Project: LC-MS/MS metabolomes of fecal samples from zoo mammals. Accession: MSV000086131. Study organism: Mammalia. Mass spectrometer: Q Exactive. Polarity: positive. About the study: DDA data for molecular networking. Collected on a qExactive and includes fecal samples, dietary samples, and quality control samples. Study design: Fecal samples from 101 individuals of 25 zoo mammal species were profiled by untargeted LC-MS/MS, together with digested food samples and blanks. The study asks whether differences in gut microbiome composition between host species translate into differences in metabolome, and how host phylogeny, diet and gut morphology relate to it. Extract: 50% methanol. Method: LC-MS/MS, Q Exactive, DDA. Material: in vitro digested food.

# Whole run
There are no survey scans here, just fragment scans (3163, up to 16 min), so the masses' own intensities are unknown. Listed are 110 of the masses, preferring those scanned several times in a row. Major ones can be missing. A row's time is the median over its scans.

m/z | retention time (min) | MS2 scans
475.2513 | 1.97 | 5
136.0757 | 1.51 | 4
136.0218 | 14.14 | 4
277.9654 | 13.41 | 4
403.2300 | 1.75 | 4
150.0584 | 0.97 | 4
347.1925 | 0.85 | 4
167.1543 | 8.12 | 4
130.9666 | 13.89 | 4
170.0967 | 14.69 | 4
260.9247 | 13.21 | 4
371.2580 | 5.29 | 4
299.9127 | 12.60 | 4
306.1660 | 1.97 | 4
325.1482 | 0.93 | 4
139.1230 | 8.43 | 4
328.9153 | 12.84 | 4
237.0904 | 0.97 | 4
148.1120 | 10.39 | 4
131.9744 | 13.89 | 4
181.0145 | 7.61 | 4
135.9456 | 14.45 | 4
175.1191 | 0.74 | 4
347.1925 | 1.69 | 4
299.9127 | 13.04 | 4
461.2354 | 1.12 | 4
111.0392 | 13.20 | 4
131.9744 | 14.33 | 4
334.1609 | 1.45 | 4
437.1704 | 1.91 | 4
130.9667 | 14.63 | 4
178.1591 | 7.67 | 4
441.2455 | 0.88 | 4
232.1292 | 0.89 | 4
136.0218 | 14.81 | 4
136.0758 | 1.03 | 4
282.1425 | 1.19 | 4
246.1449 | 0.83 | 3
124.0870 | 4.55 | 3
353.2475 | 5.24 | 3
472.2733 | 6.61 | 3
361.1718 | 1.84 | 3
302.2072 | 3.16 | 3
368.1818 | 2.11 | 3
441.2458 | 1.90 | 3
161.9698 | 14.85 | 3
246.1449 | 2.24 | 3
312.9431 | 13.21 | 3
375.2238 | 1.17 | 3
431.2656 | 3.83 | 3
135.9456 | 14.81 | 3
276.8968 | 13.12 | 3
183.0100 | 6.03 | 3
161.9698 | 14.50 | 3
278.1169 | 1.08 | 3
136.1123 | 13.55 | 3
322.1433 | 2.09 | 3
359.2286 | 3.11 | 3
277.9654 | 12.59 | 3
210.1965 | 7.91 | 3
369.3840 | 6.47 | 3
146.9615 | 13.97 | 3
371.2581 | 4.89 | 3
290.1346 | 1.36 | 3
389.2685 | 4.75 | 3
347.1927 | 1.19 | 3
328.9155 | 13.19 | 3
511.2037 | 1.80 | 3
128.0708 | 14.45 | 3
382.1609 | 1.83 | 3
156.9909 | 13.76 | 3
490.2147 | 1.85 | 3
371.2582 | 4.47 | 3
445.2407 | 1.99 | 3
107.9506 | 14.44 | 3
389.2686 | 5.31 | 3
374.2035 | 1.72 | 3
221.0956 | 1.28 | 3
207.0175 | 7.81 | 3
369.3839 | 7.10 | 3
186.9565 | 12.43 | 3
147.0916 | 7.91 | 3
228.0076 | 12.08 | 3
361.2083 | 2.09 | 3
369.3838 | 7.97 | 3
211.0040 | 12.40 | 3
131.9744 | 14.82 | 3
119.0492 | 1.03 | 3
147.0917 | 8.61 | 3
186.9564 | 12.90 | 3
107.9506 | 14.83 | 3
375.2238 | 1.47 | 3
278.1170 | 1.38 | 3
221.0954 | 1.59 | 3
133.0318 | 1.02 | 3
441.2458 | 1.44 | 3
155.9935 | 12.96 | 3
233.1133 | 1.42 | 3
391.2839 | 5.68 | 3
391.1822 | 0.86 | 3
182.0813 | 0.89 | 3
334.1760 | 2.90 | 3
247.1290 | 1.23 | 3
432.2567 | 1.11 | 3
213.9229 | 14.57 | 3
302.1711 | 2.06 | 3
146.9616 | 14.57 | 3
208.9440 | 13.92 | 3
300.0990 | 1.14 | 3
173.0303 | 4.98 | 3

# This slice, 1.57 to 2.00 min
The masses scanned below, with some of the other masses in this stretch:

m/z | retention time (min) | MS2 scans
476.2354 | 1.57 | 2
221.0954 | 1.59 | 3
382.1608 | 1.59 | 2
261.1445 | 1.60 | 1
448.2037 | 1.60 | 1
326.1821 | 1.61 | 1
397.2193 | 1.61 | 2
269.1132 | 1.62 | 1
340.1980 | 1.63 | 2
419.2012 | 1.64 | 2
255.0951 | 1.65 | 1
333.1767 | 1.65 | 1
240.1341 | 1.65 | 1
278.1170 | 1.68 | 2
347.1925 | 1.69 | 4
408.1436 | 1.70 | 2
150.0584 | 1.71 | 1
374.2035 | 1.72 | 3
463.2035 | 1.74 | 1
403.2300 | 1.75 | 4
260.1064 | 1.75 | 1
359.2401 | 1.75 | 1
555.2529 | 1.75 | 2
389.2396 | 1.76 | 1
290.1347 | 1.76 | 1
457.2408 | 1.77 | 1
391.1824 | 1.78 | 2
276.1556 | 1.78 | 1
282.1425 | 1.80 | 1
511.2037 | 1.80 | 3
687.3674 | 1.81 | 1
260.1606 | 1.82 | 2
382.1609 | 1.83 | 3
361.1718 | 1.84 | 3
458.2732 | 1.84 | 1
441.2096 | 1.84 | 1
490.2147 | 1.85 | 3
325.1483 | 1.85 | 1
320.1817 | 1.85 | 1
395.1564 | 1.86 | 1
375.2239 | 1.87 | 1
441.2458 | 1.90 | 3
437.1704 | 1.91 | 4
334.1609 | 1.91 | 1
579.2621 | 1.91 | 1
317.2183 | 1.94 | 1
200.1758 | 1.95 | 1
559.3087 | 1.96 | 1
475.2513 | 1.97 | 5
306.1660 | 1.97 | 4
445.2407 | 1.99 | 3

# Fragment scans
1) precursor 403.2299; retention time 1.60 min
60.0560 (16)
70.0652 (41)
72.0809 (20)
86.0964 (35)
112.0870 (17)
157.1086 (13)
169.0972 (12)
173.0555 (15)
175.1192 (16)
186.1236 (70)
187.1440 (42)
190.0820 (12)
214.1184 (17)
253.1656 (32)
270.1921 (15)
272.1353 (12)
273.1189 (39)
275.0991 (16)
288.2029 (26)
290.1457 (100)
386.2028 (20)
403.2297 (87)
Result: Likely formula C16H30N6O6 ([M+H]+, ion C16H31N6O6+).
Peak formulas, by exact mass:
70.0652 = C4H8N+
72.0809 = C4H10N+
86.0964 = C5H12N+
112.0870 = C5H10N3+
157.1086 = C6H13N4O+
169.0972 = C8H13N2O2+
173.0555 = C6H9N2O4+
175.1192 = C6H15N4O2+
186.1236 = C8H16N3O2+
187.1440 = C9H19N2O2+
190.0820 = C6H12N3O4+
214.1184 = C9H16N3O3+
253.1656 = C12H21N4O2+
270.1921 = C12H24N5O2+
272.1353 = C10H18N5O4+
273.1189 = C10H17N4O5+
275.0991 = C9H15N4O6+
288.2029 = C12H26N5O3+
290.1457 = C10H20N5O5+
386.2028 = C16H28N5O6+ (loss of NH3)
403.2297 = precursor

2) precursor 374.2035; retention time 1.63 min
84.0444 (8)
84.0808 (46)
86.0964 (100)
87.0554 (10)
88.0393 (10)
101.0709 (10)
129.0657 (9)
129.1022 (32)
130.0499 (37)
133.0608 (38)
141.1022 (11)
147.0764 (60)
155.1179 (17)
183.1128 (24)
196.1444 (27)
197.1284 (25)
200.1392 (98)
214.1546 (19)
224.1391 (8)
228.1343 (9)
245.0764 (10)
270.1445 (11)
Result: Likely formula C15H27N5O6 ([M+H]+, ion C15H28N5O6+). Class: Polypeptides.
Peak formulas, by exact mass:
84.0444 = C4H6NO+
84.0808 = C5H10N+
86.0964 = C5H12N+
87.0554 = C3H7N2O+
88.0393 = C3H6NO2+
101.0709 = C4H9N2O+
129.0657 = C5H9N2O2+
129.1022 = C6H13N2O+
130.0499 = C5H8NO3+
133.0608 = C4H9N2O3+
141.1022 = C7H13N2O+
147.0764 = C5H11N2O3+
155.1179 = C8H15N2O+
183.1128 = C9H15N2O2+
196.1444 = C10H18N3O+
197.1284 = C10H17N2O2+
200.1392 = C9H18N3O2+
214.1546 = C10H20N3O2+
224.1391 = C11H18N3O2+
228.1343 = C10H18N3O3+
245.0764 = C9H13N2O6+
270.1445 = C12H20N3O4+

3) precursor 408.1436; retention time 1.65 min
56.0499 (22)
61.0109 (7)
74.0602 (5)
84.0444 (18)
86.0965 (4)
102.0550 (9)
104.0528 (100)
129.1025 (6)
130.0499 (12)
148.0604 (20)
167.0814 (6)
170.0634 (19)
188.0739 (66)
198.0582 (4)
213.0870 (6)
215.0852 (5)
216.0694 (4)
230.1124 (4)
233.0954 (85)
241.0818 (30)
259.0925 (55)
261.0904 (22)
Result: Likely formula C15H25N3O8S ([M+H]+, ion C15H26N3O8S+).
Ranked candidates for C15H25N3O8S [M+H]+:
Met-Glu-Glu, CSCCC(N)C(=O)NC(CCC(=O)O)C(=O)NC(CCC(=O)O)C(=O)O, p=0.45
something else, p=0.55
Peak formulas, by exact mass:
56.0499 = C3H6N+
61.0109 = C2H5S+
74.0602 = C3H8NO+
84.0444 = C4H6NO+
86.0965 = C5H12N+
102.0550 = C4H8NO2+
104.0528 = C4H10NS+
129.1025 = C6H13N2O+
130.0499 = C5H8NO3+
148.0604 = C5H10NO4+
167.0814 = C8H11N2O2+
170.0634 = C8H12NOS+
188.0739 = C8H14NO2S+
198.0582 = C9H12NO2S+
213.0870 = C9H13N2O4+
215.0852 = C9H15N2O2S+
216.0694 = C9H14NO3S+
233.0954 = C9H17N2O3S+
241.0818 = C10H13N2O5+
259.0925 = C10H15N2O6+
261.0904 = C10H17N2O4S+

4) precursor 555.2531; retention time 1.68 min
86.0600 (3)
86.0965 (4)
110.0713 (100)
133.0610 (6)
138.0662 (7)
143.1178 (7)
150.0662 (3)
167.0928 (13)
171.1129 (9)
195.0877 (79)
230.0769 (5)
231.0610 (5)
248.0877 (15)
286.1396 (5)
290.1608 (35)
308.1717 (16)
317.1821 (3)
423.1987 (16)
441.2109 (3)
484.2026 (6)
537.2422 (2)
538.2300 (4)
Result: Likely formula C22H34N8O9 ([M+H]+, ion C22H35N8O9+).
Ranked candidates for C22H34N8O9 [M+H]+:
CC(C)CC(NC(=O)CNC(=O)C(N)Cc1cnc[nH]1)C(=O)NC(CC(=O)O)C(=O)NC(CC(N)=O)C(=O)O (in silico), p=0.15
something else, p=0.85
Peak formulas, by exact mass:
110.0713 = C5H8N3+
133.0610 = C4H9N2O3+
138.0662 = C6H8N3O+
143.1178 = C7H15N2O+
167.0928 = C7H11N4O+
171.1129 = C8H15N2O2+
195.0877 = C8H11N4O2+
230.0769 = C8H12N3O5+
231.0610 = C8H11N2O6+
248.0877 = C8H14N3O6+
286.1396 = C12H20N3O5+
290.1608 = C14H20N5O2+
308.1717 = C14H22N5O3+
423.1987 = C18H27N6O6+

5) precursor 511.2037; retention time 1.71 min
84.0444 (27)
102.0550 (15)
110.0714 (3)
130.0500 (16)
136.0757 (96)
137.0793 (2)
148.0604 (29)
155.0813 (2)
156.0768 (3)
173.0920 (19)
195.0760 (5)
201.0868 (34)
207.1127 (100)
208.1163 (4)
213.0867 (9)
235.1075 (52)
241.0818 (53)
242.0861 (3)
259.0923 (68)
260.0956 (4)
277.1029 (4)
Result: Ion formula C22H31N4O10+; adduct and structure open. Class: Polypeptides.
Peak formulas, by exact mass:
84.0444 = C4H6NO+
102.0550 = C4H8NO2+
130.0500 = C5H8NO3+
136.0757 = C8H10NO+
148.0604 = C5H10NO4+
173.0920 = C7H13N2O3+
195.0760 = C9H11N2O3+
201.0868 = C8H13N2O4+
207.1127 = C11H15N2O2+
213.0867 = C9H13N2O4+
235.1075 = C12H15N2O3+
241.0818 = C10H13N2O5+
259.0923 = C10H15N2O6+
277.1029 = C10H17N2O7+

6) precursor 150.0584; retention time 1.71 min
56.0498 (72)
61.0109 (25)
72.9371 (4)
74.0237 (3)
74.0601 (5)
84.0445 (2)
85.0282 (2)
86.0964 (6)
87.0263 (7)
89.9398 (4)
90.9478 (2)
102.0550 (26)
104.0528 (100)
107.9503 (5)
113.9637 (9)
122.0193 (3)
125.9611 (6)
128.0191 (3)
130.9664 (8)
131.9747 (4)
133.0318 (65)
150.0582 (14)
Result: [M+H]+ of Methionine (C5H11NO2S); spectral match. CSCCC(N)C(=O)O. Compound class: Organic acids and derivatives > Carboxylic acids and derivatives.
Peak formulas, by exact mass:
56.0498 = C3H6N+ (loss of C2H6O2S)
61.0109 = C2H5S+ (loss of C3H7NO2)
74.0237 = C2H4NO2+ (loss of C3H8S)
74.0601 = C3H8NO+ (loss of C2H4OS)
84.0445 = C4H6NO+
85.0282 = C4H5O2+
87.0263 = C4H7S+ (loss of CH5NO2)
102.0550 = C4H8NO2+ (loss of CH4S)
104.0528 = C4H10NS+ (loss of CH2O2)
133.0318 = C5H9O2S+ (loss of NH3)
150.0582 = precursor

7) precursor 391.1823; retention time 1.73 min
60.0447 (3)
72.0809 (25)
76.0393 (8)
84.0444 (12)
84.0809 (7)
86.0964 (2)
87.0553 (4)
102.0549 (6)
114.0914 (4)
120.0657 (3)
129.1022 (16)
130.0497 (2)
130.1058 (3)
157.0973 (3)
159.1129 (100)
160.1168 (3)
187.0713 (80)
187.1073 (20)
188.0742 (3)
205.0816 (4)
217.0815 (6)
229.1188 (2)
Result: Likely formula C15H26N4O8 ([M+H]+, ion C15H27N4O8+). Class: Polypeptides.
Ranked candidates for C15H26N4O8 [M+H]+:
CC(C)C(NC(=O)C(N)CO)C(=O)NC(CCC(=O)O)C(=O)NCC(=O)O (in silico), p=0.18
AS-I toxin, CC(C)C(NC(=O)C(N)CO)C(=O)NCC(=O)NC(CCC(=O)O)C(=O)O, p=0.03
something else, p=0.79
Peak formulas, by exact mass:
72.0809 = C4H10N+
76.0393 = C2H6NO2+
84.0444 = C4H6NO+
84.0809 = C5H10N+
87.0553 = C3H7N2O+
102.0549 = C4H8NO2+
114.0914 = C6H12NO+
129.1022 = C6H13N2O+
159.1129 = C7H15N2O2+
187.0713 = C7H11N2O4+
187.1073 = C8H15N2O3+
205.0816 = C7H13N2O5+
217.0815 = C8H13N2O5+

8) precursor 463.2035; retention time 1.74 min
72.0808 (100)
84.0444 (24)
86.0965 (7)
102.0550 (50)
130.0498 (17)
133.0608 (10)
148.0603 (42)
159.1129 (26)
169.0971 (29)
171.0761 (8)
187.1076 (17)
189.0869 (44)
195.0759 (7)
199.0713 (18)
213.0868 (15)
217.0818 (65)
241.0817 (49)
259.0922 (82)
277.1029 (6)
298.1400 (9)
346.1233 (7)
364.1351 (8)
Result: Likely formula C18H30N4O10 ([M+H]+, ion C18H31N4O10+). Class: Polypeptides.
Ranked candidates for C18H30N4O10 [M+H]+:
CC(C)C(N)C(=O)NC(CO)C(=O)NC(CCC(=O)O)C(=O)NC(CCC(=O)O)C(=O)O (in silico), p=0.18
something else, p=0.82
Peak formulas, by exact mass:
72.0808 = C4H10N+
84.0444 = C4H6NO+
86.0965 = C5H12N+
102.0550 = C4H8NO2+
130.0498 = C5H8NO3+
133.0608 = C4H9N2O3+
148.0603 = C5H10NO4+
159.1129 = C7H15N2O2+
169.0971 = C8H13N2O2+
171.0761 = C7H11N2O3+
187.1076 = C8H15N2O3+
189.0869 = C7H13N2O4+
195.0759 = C9H11N2O3+
199.0713 = C8H11N2O4+
213.0868 = C9H13N2O4+
217.0818 = C8H13N2O5+
241.0817 = C10H13N2O5+
259.0922 = C10H15N2O6+
277.1029 = C10H17N2O7+
298.1400 = C13H20N3O5+
364.1351 = C13H22N3O9+ (loss of C5H9NO)

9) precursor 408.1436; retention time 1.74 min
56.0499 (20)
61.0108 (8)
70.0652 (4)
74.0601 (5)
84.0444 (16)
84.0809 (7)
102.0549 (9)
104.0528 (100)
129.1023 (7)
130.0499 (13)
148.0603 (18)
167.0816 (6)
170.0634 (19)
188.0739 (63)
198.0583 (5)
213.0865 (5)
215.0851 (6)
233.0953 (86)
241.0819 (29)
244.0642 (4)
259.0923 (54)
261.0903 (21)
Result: Likely formula C15H25N3O8S ([M+H]+, ion C15H26N3O8S+).
Ranked candidates for C15H25N3O8S [M+H]+:
Met-Glu-Glu, CSCCC(N)C(=O)NC(CCC(=O)O)C(=O)NC(CCC(=O)O)C(=O)O, p=0.45
something else, p=0.55
Peak formulas, by exact mass:
56.0499 = C3H6N+
61.0108 = C2H5S+
74.0601 = C3H8NO+
84.0444 = C4H6NO+
84.0809 = C5H10N+
102.0549 = C4H8NO2+
104.0528 = C4H10NS+
129.1023 = C6H13N2O+
130.0499 = C5H8NO3+
148.0603 = C5H10NO4+
167.0816 = C8H11N2O2+
170.0634 = C8H12NOS+
188.0739 = C8H14NO2S+
198.0583 = C9H12NO2S+
213.0865 = C9H13N2O4+
215.0851 = C9H15N2O2S+
233.0953 = C9H17N2O3S+
241.0819 = C10H13N2O5+
244.0642 = C10H14NO4S+
259.0923 = C10H15N2O6+
261.0903 = C10H17N2O4S+

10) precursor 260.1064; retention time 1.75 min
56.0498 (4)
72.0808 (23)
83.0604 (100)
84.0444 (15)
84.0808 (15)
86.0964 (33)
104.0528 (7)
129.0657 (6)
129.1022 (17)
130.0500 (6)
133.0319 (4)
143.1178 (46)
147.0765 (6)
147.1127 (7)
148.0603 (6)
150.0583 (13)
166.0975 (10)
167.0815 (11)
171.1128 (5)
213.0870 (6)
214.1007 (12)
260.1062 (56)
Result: Ion formula C10H18N3O3S+; adduct and structure open. Class: Carboxylic acids and derivatives.
Peak formulas, by exact mass:
56.0498 = C3H6N+
72.0808 = C4H10N+
83.0604 = C4H7N2+
84.0444 = C4H6NO+
84.0808 = C5H10N+
86.0964 = C5H12N+
104.0528 = C4H10NS+
129.0657 = C5H9N2O2+
129.1022 = C6H13N2O+
130.0500 = C5H8NO3+
133.0319 = C5H9O2S+
143.1178 = C7H15N2O+
147.0765 = C5H11N2O3+
147.1127 = C6H15N2O2+
150.0583 = C5H12NO2S+
166.0975 = C8H12N3O+ (loss of C2H6O2S)
167.0815 = C8H11N2O2+ (loss of C2H7NOS)
171.1128 = C8H15N2O2+ (loss of C2H3NOS)
214.1007 = C9H16N3OS+ (loss of CH2O2)
260.1062 = precursor

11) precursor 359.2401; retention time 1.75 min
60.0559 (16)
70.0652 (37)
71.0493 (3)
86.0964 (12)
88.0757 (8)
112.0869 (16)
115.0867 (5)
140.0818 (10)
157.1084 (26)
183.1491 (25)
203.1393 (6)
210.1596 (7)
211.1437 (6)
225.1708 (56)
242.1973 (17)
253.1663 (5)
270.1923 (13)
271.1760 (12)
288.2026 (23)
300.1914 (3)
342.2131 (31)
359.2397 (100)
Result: Likely formula C15H30N6O4 ([M+H]+, ion C15H31N6O4+). Class: Polypeptides.
Ranked candidates for C15H30N6O4 [M+H]+:
Arg-Leu-Ala, CC(C)CC(NC(=O)C(N)CCCN=C(N)N)C(=O)NC(C)C(=O)O, p=0.16
Arg-Ile-Ala, CCC(C)C(NC(=O)C(N)CCCN=C(N)N)C(=O)NC(C)C(=O)O, p=0.09
something else, p=0.75
Peak formulas, by exact mass:
70.0652 = C4H8N+
71.0493 = C4H7O+
86.0964 = C5H12N+
88.0757 = C4H10NO+
112.0869 = C5H10N3+
115.0867 = C5H11N2O+
140.0818 = C6H10N3O+
157.1084 = C6H13N4O+
183.1491 = C10H19N2O+
203.1393 = C9H19N2O3+
210.1596 = C11H20N3O+
211.1437 = C11H19N2O2+
225.1708 = C11H21N4O+
242.1973 = C11H24N5O+
253.1663 = C12H21N4O2+
270.1923 = C12H24N5O2+ (loss of C3H7NO2)
271.1760 = C12H23N4O3+ (loss of C3H8N2O)
288.2026 = C12H26N5O3+ (loss of C3H5NO)
300.1914 = C14H26N3O4+ (loss of CH5N3)
342.2131 = C15H28N5O4+ (loss of NH3)
359.2397 = precursor

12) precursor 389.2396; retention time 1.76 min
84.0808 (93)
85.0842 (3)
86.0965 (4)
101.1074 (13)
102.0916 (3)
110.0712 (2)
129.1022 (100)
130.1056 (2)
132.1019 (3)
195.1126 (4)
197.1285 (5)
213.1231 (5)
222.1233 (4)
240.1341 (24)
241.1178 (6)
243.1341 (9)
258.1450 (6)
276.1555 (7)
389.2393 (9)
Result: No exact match. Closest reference: H-Lys-Leu-OH, CC(C)CC(NC(=O)C(N)CCCCN)C(=O)O ([M+H]+ 260.1969), shifted by +129.0426 (+C5H7NO3). Formula C17H32N4O6, [M+H]+. The scaffold is a hypothesis.
Peak formulas, by exact mass:
84.0808 = C5H10N+
86.0965 = C5H12N+
101.1074 = C5H13N2+
129.1022 = C6H13N2O+
132.1019 = C6H14NO2+
213.1231 = C10H17N2O3+
243.1341 = C11H19N2O4+
258.1450 = C11H20N3O4+
276.1555 = C11H22N3O5+
389.2393 = precursor

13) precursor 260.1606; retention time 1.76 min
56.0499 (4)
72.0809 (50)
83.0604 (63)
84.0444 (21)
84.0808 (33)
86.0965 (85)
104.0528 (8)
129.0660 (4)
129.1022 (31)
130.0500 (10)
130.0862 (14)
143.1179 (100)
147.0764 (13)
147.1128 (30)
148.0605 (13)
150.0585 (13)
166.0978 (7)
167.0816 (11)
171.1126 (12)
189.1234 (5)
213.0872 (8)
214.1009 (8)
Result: Likely formula C11H21N3O4 ([M+H]+, ion C11H22N3O4+).
Peak formulas, by exact mass:
56.0499 = C3H6N+
72.0809 = C4H10N+
83.0604 = C4H7N2+
84.0444 = C4H6NO+
84.0808 = C5H10N+
86.0965 = C5H12N+
129.0660 = C5H9N2O2+
129.1022 = C6H13N2O+
130.0500 = C5H8NO3+
130.0862 = C6H12NO2+
143.1179 = C7H15N2O+
147.0764 = C5H11N2O3+
147.1128 = C6H15N2O2+
148.0605 = C5H10NO4+
166.0978 = C8H12N3O+
167.0816 = C8H11N2O2+
171.1126 = C8H15N2O2+ (loss of C3H7NO2)
189.1234 = C8H17N2O3+ (loss of C3H5NO)

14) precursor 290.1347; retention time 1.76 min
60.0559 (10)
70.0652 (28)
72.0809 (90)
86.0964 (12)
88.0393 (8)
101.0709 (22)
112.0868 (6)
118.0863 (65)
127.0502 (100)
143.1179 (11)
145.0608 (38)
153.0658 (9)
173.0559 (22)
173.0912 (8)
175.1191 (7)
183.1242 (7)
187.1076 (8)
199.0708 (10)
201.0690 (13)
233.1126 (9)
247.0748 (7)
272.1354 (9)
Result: Likely formula C11H19N3O6 ([M+H]+, ion C11H20N3O6+).
Ranked candidates for C11H19N3O6 [M+H]+:
Gly-Asp-Val, CC(C)C(NC(=O)C(CC(=O)O)NC(=O)CN)C(=O)O, p=0.47
something else, p=0.53
Peak formulas, by exact mass:
70.0652 = C4H8N+
72.0809 = C4H10N+
86.0964 = C5H12N+
88.0393 = C3H6NO2+
101.0709 = C4H9N2O+
112.0868 = C5H10N3+
118.0863 = C5H12NO2+
127.0502 = C5H7N2O2+
143.1179 = C7H15N2O+
145.0608 = C5H9N2O3+
153.0658 = C7H9N2O2+
173.0559 = C6H9N2O4+
173.0912 = C7H13N2O3+
187.1076 = C8H15N2O3+
199.0708 = C8H11N2O4+ (loss of C3H9NO2)
233.1126 = C9H17N2O5+ (loss of C2H3NO)

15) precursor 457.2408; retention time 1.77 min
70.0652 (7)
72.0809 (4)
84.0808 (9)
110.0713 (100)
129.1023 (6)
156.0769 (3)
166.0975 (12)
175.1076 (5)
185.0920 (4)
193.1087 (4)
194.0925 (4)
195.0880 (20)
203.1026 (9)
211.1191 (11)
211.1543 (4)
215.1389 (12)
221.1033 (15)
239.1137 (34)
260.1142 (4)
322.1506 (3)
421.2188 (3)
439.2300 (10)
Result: Likely formula C19H32N6O7 ([M+H]+, ion C19H33N6O7+).
Ranked candidates for C19H32N6O7 [M+H]+:
CC(C)C(NC(=O)C(NC(=O)C(NC(=O)C(N)Cc1cnc[nH]1)C(C)O)C(C)O)C(=O)O (in silico), p=0.20
something else, p=0.80
Peak formulas, by exact mass:
70.0652 = C4H8N+
84.0808 = C5H10N+
110.0713 = C5H8N3+
129.1023 = C6H13N2O+
166.0975 = C8H12N3O+
175.1076 = C7H15N2O3+
193.1087 = C9H13N4O+
195.0880 = C8H11N4O2+
203.1026 = C8H15N2O4+
211.1191 = C9H15N4O2+
215.1389 = C10H19N2O3+
221.1033 = C10H13N4O2+
239.1137 = C10H15N4O3+
439.2300 = C19H31N6O6+ (loss of H2O)

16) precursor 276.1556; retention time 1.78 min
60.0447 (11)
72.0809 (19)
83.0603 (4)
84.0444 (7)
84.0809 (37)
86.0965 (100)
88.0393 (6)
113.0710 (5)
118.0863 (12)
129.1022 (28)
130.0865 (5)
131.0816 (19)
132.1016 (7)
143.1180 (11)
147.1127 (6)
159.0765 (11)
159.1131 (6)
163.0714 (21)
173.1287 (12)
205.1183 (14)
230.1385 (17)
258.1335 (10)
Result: Likely formula C11H21N3O5 ([M+H]+, ion C11H22N3O5+).
Peak formulas, by exact mass:
60.0447 = C2H6NO+
72.0809 = C4H10N+
83.0603 = C4H7N2+
84.0444 = C4H6NO+
84.0809 = C5H10N+
86.0965 = C5H12N+
88.0393 = C3H6NO2+
113.0710 = C5H9N2O+
118.0863 = C5H12NO2+
129.1022 = C6H13N2O+
130.0865 = C6H12NO2+
131.0816 = C5H11N2O2+
132.1016 = C6H14NO2+
143.1180 = C7H15N2O+
147.1127 = C6H15N2O2+
159.0765 = C6H11N2O3+
159.1131 = C7H15N2O2+
163.0714 = C5H11N2O4+
173.1287 = C8H17N2O2+
205.1183 = C8H17N2O4+ (loss of C3H5NO)

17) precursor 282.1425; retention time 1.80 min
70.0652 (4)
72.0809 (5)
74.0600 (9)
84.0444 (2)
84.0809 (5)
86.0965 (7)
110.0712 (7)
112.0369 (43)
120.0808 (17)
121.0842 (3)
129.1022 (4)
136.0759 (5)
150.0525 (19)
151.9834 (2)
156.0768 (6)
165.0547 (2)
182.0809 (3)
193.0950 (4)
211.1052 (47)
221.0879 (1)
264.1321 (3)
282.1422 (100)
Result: Comes out with scan 13, and the two masses fit one molecule, C11H21N3O4, as [M+H]+ there and [M+Na]+ here. So this ion is probably C11H21N3NaO4+.
Ranked candidates for C11H21N3O4 [M+Na]+:
Val-Ala-Ala, CC(NC(=O)C(C)NC(=O)C(N)C(C)C)C(=O)O, p=0.41
Ala-Val-Ala, CC(N)C(=O)NC(C(=O)NC(C)C(=O)O)C(C)C, p=0.05
something else, p=0.54
Peak formulas, by exact mass:
70.0652 = C4H8N+
72.0809 = C4H10N+
74.0600 = C3H8NO+
84.0444 = C4H6NO+
84.0809 = C5H10N+
86.0965 = C5H12N+
110.0712 = C5H8N3+
112.0369 = C3H7NNaO2+
120.0808 = C8H10N+
129.1022 = C6H13N2O+
136.0759 = C8H10NO+
150.0525 = C6H9NNaO2+
156.0768 = C6H10N3O2+
182.0809 = C9H12NO3+
193.0950 = C8H14N2NaO2+ (loss of C3H7NO2)
211.1052 = C8H16N2NaO3+ (loss of C3H5NO)
264.1321 = C11H19N3NaO3+ (loss of H2O)
282.1422 = precursor

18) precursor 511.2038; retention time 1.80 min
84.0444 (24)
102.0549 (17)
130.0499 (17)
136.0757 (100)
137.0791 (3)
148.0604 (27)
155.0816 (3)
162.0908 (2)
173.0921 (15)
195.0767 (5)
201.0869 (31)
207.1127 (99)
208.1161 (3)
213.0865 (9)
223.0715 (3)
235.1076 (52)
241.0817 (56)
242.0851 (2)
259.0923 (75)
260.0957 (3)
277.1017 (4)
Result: Ion formula C22H31N4O10+; adduct and structure open. Class: Polypeptides.
Peak formulas, by exact mass:
84.0444 = C4H6NO+
102.0549 = C4H8NO2+
130.0499 = C5H8NO3+
136.0757 = C8H10NO+
148.0604 = C5H10NO4+
173.0921 = C7H13N2O3+
195.0767 = C9H11N2O3+
201.0869 = C8H13N2O4+
207.1127 = C11H15N2O2+
213.0865 = C9H13N2O4+
235.1076 = C12H15N2O3+
241.0817 = C10H13N2O5+
259.0923 = C10H15N2O6+

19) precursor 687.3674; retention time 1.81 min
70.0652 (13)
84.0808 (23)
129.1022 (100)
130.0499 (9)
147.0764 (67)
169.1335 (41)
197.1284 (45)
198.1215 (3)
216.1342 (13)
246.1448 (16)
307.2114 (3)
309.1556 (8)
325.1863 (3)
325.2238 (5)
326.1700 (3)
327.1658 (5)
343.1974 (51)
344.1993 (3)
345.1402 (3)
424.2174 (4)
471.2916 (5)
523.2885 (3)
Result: Small ions: 169.1335 C9H17N2O+, 147.0764 C5H11N2O3+, 130.0499 C5H8NO3+, 129.1022 C6H13N2O+, 84.0808 C5H10N+, 70.0652 C4H8N+. Possible markers: 84.0808 (lysine or pipecolate immonium). Formula: undetermined. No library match.

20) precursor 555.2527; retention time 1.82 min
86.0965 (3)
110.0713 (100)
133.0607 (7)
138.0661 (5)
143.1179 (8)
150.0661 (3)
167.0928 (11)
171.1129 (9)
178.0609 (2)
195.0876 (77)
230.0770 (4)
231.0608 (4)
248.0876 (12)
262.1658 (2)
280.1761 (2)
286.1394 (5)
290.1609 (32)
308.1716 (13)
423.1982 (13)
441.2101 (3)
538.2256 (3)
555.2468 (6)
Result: Likely formula C22H34N8O9 ([M+H]+, ion C22H35N8O9+). Class: Polypeptides.
Ranked candidates for C22H34N8O9 [M+H]+:
CC(C)CC(NC(=O)CNC(=O)C(N)Cc1cnc[nH]1)C(=O)NC(CC(=O)O)C(=O)NC(CC(N)=O)C(=O)O (in silico), p=0.15
something else, p=0.85
Peak formulas, by exact mass:
110.0713 = C5H8N3+
133.0607 = C4H9N2O3+
138.0661 = C6H8N3O+
143.1179 = C7H15N2O+
167.0928 = C7H11N4O+
171.1129 = C8H15N2O2+
195.0876 = C8H11N4O2+
231.0608 = C8H11N2O6+
248.0876 = C8H14N3O6+
286.1394 = C12H20N3O5+
290.1609 = C14H20N5O2+
308.1716 = C14H22N5O3+
423.1982 = C18H27N6O6+
555.2468 = precursor

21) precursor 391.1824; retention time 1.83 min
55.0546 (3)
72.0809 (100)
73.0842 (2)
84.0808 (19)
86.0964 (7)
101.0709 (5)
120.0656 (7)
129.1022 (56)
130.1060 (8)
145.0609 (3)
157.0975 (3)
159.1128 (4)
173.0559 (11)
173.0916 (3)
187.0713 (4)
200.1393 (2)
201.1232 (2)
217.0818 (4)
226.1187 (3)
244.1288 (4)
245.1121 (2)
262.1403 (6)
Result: Likely formula C15H26N4O8 ([M+H]+, ion C15H27N4O8+).
Ranked candidates for C15H26N4O8 [M+H]+:
CC(C)C(N)C(=O)NCC(=O)NC(CO)C(=O)NC(CCC(=O)O)C(=O)O, p=0.05
CC(C)C(NC(=O)CNC(=O)C(CO)NC=O)C(=O)NC(C(=O)O)C(C)O (in silico), p=0.04
CC(C)C(NC(=O)CN)C(=O)NC(CC(=O)O)C(=O)NC(C(=O)O)C(C)O (in silico), p=0.03
something else, p=0.88
Peak formulas, by exact mass:
72.0809 = C4H10N+
84.0808 = C5H10N+
86.0964 = C5H12N+
101.0709 = C4H9N2O+
120.0656 = C4H10NO3+
129.1022 = C6H13N2O+
159.1128 = C7H15N2O2+
173.0559 = C6H9N2O4+
187.0713 = C7H11N2O4+
217.0818 = C8H13N2O5+
244.1288 = C10H18N3O4+
262.1403 = C10H20N3O5+

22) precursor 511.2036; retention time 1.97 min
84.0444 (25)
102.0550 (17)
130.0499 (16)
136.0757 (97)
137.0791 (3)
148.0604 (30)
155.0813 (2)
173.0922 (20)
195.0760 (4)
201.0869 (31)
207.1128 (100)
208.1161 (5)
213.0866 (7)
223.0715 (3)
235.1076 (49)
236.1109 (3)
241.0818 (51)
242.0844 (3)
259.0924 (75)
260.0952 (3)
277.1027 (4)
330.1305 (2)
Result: Ion formula C22H31N4O10+; adduct and structure open. Class: Polypeptides.
Peak formulas, by exact mass:
84.0444 = C4H6NO+
102.0550 = C4H8NO2+
130.0499 = C5H8NO3+
136.0757 = C8H10NO+
148.0604 = C5H10NO4+
173.0922 = C7H13N2O3+
195.0760 = C9H11N2O3+
201.0869 = C8H13N2O4+
207.1128 = C11H15N2O2+
213.0866 = C9H13N2O4+
235.1076 = C12H15N2O3+
241.0818 = C10H13N2O5+
259.0924 = C10H15N2O6+
277.1027 = C10H17N2O7+

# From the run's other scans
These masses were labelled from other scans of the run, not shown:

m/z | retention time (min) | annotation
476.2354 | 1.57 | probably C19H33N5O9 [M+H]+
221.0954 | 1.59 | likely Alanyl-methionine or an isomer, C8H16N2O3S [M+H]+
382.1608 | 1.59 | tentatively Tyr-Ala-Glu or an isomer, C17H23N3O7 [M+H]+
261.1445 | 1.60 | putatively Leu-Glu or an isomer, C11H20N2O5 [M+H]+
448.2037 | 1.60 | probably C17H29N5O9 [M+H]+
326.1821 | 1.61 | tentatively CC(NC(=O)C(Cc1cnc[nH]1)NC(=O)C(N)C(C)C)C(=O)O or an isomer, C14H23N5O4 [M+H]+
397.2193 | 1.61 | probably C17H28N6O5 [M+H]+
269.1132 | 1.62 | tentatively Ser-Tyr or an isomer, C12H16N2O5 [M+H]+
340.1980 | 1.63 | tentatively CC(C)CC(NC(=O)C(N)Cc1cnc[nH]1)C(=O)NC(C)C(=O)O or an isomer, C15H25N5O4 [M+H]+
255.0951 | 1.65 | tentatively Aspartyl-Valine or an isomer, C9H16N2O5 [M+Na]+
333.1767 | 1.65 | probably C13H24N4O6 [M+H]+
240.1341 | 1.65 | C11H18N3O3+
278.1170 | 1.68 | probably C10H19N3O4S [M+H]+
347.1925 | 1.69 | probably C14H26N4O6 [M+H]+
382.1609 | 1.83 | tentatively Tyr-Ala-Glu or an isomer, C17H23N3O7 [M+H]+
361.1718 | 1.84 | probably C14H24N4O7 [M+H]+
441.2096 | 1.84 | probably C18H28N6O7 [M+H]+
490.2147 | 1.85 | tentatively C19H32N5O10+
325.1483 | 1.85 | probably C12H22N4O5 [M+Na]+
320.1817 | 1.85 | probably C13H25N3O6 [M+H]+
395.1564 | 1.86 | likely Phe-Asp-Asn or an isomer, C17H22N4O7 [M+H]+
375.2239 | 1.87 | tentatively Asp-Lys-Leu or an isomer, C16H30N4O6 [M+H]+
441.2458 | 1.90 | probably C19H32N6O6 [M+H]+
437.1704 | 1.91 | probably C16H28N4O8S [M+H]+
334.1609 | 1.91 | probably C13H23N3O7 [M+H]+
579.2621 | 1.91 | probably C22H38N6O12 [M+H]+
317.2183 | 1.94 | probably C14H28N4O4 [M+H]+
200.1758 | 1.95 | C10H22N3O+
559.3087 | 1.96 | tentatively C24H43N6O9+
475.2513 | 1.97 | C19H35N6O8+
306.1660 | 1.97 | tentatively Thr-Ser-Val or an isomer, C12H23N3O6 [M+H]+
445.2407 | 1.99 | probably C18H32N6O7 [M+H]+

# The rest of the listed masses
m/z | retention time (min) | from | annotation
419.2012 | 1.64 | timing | probably [M+Na]+ of the molecule that gives 397.2193 (C17H28N6O5)
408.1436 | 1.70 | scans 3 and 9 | probably C15H25N3O8S [M+H]+
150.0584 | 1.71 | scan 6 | putatively Methionine, C5H11NO2S [M+H]+
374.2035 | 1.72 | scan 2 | probably C15H27N5O6 [M+H]+
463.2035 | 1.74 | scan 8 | probably C18H30N4O10 [M+H]+
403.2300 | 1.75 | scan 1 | probably C16H30N6O6 [M+H]+
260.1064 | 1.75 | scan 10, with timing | probably [M+H-H2O]+ of the molecule that gives 278.1170 (C10H19N3O4S)
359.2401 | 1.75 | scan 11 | probably C15H30N6O4 [M+H]+
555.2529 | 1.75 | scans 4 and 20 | probably C22H34N8O9 [M+H]+
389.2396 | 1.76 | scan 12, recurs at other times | probably C17H32N4O6 [M+H]+ (perhaps background, or a peak's tail)
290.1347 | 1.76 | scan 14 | probably C11H19N3O6 [M+H]+
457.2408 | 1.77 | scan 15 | probably C19H32N6O7 [M+H]+
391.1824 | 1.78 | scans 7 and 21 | probably C15H26N4O8 [M+H]+
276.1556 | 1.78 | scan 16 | probably C11H21N3O5 [M+H]+
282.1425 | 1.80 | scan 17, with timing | probably [M+Na]+ of the molecule that gives 260.1606 (C11H21N3O4)
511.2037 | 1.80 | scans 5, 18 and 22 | C22H31N4O10+
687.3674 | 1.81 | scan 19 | not assigned
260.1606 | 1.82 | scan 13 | probably C11H21N3O4 [M+H]+
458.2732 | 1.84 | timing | probably [M+NH4]+ of the molecule that gives 441.2458 (C19H32N6O6)

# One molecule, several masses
- At 1.61 min, 2 masses probably come from one molecule, C17H28N6O5: 397.2193 [M+H]+ and 419.2012 [M+Na]+.
- At 1.68 min, 2 masses probably come from one molecule, C10H19N3O4S: 278.1170 [M+H]+ and 260.1064 [M+H-H2O]+.
- At 1.82 min, 2 masses probably come from one molecule, C11H21N3O4: 260.1606 [M+H]+ and 282.1425 [M+Na]+.
- At 1.90 min, 2 masses probably come from one molecule, C19H32N6O6: 441.2458 [M+H]+ and 458.2732 [M+NH4]+.